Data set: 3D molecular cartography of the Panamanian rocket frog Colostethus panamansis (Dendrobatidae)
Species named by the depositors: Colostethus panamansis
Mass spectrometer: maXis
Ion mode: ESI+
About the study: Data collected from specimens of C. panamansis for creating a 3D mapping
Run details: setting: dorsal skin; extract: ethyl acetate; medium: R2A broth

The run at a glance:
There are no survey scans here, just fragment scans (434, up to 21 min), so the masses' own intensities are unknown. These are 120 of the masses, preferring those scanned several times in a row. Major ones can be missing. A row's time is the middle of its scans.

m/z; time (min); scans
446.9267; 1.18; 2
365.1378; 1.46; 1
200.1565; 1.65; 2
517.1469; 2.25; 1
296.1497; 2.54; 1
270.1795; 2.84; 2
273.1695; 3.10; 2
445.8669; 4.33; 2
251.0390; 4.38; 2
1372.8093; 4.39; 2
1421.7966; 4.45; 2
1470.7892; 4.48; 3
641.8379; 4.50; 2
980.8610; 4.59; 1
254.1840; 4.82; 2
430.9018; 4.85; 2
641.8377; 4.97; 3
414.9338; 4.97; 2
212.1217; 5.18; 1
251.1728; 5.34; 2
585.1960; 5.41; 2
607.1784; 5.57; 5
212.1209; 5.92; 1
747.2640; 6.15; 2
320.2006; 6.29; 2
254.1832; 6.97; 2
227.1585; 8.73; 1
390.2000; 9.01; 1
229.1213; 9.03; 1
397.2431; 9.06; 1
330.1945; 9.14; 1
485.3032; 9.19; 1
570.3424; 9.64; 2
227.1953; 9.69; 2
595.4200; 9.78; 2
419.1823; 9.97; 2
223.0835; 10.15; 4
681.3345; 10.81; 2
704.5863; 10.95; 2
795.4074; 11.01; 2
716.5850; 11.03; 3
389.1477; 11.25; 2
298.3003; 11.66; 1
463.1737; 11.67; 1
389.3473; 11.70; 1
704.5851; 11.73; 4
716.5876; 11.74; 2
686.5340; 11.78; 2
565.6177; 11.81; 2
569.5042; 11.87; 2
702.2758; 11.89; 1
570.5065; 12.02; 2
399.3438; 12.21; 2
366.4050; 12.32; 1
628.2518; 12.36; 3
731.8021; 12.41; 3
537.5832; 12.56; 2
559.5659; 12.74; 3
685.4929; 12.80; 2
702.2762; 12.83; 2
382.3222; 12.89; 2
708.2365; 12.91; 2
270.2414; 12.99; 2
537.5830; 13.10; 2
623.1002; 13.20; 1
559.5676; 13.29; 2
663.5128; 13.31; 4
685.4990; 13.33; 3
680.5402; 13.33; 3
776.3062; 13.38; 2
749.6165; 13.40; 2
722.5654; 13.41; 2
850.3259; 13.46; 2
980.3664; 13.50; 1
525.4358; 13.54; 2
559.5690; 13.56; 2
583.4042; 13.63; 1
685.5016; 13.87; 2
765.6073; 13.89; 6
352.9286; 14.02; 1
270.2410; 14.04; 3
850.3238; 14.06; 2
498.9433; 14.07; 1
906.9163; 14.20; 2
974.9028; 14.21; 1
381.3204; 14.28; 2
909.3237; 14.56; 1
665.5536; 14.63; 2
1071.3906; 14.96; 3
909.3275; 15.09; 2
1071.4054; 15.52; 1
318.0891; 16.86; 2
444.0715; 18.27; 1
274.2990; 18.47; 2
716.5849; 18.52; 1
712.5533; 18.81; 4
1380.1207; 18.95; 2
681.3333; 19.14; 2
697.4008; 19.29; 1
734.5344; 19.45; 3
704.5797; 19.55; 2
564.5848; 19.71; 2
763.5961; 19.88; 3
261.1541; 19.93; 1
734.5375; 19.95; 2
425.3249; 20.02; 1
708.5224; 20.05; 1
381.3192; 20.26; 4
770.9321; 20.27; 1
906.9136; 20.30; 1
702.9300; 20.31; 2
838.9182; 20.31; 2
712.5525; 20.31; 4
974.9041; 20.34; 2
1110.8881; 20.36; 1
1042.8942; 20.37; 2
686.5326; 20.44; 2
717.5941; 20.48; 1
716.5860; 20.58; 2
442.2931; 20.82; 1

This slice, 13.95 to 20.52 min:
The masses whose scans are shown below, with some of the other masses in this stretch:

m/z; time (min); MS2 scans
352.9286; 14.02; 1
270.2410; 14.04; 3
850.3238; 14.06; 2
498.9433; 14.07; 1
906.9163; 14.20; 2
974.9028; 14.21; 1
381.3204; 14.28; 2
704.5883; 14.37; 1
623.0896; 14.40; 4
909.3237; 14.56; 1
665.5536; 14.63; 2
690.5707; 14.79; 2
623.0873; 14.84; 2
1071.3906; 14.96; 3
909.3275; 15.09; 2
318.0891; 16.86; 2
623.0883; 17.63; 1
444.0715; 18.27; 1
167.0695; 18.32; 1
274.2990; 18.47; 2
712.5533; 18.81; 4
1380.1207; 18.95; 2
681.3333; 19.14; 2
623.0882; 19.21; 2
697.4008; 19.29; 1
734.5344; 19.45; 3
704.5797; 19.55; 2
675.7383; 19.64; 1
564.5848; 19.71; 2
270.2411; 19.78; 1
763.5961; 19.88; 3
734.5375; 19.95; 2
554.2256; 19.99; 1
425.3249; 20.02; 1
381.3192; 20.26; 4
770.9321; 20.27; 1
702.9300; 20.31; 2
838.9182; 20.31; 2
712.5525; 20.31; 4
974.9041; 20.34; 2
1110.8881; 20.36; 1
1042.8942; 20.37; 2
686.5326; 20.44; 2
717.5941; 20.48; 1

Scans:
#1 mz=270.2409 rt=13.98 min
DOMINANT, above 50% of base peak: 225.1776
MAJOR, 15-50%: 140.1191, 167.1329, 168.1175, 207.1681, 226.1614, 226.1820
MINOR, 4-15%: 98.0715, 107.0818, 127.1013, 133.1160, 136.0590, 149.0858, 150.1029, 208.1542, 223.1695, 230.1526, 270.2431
Ion formula probably C16H32NO2+. This scan alone may not settle the call. Some main peaks are unassigned, so the spectrum may be mixed.

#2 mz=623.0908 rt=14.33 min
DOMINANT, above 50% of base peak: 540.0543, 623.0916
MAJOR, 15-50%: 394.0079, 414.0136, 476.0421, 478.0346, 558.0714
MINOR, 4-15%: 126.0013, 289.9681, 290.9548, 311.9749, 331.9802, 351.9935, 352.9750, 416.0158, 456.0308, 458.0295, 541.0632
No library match. Tentative formulas, best first: C18H29N2O18P2+ 0.09.

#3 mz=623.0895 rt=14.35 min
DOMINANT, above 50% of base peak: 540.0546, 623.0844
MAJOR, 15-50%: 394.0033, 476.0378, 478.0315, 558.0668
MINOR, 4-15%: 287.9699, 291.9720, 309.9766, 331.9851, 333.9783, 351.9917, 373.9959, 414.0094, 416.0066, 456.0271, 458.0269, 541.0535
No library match. Tentative formulas, best first: C18H29N2O18P2+ 0.11.

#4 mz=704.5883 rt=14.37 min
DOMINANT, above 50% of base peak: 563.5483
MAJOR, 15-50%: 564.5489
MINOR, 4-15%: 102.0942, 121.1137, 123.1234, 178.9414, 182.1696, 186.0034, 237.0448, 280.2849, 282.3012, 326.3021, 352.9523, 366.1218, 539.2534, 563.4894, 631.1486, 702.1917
Ion formula probably C43H78NO6+. The call may need more than this one scan. Confidence 0.66.
Chance of each structure for C43H74O6 [M+NH4]+:
- 0.19 CCCCCCCCCCCCCCCC(=O)OCC(COC(=O)CCCCCCCCCCCCCCC)OC(=O)Cc1ccccc1
- 0.05 CCCCCCCCCCCCCCCC(=O)OCC(COC(=O)Cc1ccccc1)OC(=O)CCCCCCCCCCCCCCC (in silico)
- 0.76 none of these
Peak formulas, by exact mass:
- m/z 186.0034 C6H4NO6+
- m/z 326.3021 C20H40NO2+
- m/z 563.5483 C41H71+

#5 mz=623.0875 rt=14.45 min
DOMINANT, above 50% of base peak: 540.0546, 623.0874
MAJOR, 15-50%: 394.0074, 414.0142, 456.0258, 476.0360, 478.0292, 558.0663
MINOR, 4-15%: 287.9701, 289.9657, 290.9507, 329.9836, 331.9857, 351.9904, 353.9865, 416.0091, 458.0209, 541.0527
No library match. Tentative formulas, best first: C18H29N2O18P2+ 0.16.

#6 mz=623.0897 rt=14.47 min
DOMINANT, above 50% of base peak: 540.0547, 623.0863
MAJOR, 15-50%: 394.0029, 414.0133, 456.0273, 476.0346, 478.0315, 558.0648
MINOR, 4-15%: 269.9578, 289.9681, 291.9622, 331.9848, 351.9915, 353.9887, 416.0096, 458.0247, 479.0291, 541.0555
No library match. Tentative formulas, best first: C18H29N2O18P2+ 0.09.

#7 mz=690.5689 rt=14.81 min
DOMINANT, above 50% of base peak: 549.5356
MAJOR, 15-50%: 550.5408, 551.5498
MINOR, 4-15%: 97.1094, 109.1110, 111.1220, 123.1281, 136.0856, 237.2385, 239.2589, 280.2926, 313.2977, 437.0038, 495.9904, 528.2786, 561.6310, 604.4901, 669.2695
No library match. Tentative formulas, best first: C42H76NO6+ 0.21.

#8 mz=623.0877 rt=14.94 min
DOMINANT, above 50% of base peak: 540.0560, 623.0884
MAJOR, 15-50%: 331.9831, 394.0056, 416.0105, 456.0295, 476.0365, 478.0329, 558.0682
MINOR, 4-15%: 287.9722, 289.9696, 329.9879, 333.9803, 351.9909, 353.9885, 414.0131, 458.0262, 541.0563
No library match. Tentative formulas, best first: C18H29N2O18P2+ 0.08.

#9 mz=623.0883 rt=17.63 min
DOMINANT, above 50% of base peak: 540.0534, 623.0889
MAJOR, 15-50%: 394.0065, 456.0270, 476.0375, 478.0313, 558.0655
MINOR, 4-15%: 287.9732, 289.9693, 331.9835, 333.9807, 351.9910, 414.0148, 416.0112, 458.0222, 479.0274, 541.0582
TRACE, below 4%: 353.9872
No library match. Tentative formulas, best first: C18H29N2O18P2+ 0.17.

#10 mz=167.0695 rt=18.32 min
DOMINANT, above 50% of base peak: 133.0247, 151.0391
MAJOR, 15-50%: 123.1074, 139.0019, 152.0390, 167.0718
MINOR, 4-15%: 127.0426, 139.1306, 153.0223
Likely formula C9H10O3 ([M+H]+, ion C9H11O3+). Some main peaks are unassigned, so the spectrum may be mixed.

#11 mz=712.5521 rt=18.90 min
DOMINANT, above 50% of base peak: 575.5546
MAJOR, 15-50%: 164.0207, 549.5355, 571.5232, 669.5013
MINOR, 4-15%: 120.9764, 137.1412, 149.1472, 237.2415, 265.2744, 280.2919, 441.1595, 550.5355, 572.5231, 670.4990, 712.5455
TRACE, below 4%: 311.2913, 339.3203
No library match. Tentative formulas, best first: C44H74NO6+ 0.24; C37H79NO9P+ 0.09.

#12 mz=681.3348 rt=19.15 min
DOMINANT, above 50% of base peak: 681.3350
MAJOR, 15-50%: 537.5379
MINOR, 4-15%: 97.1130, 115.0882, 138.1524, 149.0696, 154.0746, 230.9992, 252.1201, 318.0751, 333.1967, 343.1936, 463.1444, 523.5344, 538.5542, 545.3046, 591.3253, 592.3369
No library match. Formula: undetermined. Fragments with one fitting formula: 115.0882 C5H11N2O+.

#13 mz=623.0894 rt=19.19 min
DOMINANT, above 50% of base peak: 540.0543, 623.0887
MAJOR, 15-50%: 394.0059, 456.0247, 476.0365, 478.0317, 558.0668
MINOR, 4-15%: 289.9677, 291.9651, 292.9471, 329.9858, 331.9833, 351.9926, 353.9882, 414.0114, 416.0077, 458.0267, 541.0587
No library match. Tentative formulas, best first: C18H29N2O18P2+ 0.09.

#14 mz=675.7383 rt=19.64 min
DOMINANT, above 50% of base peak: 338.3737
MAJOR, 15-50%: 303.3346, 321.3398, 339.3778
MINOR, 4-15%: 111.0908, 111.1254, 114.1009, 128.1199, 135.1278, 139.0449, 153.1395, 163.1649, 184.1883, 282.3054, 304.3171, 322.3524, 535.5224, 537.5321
The ion at 338.3737 would be the monomer if this is a proton-bound dimer. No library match. Formula: undetermined. Fragments with one fitting formula: 153.1395 C9H17N2+, 114.1009 C5H12N3+.

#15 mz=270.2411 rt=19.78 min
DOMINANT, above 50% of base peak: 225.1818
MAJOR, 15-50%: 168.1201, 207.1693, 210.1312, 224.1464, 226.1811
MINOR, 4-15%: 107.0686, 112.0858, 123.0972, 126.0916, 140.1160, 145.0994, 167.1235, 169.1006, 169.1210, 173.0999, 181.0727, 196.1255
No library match. Formula: undetermined. Neutral losses: C2H7N to 225.1818.

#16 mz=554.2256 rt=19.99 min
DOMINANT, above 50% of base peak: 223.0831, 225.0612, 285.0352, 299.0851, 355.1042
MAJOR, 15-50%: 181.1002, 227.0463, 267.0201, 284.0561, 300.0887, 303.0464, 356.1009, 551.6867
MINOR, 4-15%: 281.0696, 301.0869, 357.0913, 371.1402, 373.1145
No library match. Tentative formulas, best first: C26H36NO12+ 0.17.

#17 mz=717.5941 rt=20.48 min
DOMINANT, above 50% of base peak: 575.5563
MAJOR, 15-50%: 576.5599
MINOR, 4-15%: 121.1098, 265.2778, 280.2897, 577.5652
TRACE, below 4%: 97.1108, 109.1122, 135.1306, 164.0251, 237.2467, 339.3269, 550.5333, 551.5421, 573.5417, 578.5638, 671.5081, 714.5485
Tentatively the lipid PE-Cer 38:1;O2 (C40H81N2O6P, [M+H]+). Confidence 0.57.

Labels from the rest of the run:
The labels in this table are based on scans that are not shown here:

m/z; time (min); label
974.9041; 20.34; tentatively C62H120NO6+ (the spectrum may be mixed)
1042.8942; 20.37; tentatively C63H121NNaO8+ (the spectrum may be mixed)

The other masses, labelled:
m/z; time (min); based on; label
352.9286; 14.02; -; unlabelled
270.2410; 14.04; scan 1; tentatively C16H32NO2+ (the spectrum may be mixed)
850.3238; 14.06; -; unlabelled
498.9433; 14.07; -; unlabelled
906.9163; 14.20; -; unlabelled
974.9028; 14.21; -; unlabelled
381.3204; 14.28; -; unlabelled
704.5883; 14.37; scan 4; tentatively C43H78NO6+
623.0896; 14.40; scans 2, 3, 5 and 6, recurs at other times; unlabelled (perhaps background, or a peak's tail)
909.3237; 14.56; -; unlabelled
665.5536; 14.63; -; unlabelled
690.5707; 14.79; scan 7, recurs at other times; unlabelled (perhaps background, or a peak's tail)
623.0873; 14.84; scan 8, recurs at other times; unlabelled (perhaps background, or a peak's tail)
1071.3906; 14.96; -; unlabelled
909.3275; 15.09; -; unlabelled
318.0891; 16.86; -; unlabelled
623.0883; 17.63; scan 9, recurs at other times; unlabelled (perhaps background, or a peak's tail)
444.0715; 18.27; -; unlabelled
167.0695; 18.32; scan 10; probably C9H10O3 [M+H]+ (the spectrum may be mixed)
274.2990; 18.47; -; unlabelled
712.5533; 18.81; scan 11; unlabelled
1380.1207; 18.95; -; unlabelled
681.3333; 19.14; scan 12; unlabelled
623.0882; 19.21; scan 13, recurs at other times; unlabelled (perhaps background, or a peak's tail)
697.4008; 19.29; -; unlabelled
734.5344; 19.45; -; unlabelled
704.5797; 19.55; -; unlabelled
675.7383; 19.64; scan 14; unlabelled
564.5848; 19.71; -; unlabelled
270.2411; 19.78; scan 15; unlabelled
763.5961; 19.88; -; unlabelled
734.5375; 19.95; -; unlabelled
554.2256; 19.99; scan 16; unlabelled
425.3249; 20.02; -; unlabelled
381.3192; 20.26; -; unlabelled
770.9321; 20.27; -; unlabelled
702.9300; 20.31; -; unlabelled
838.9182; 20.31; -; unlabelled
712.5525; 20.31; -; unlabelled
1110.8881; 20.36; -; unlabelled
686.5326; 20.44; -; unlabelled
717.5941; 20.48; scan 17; tentatively PE-Cer 38:1;O2, C40H81N2O6P [M+H]+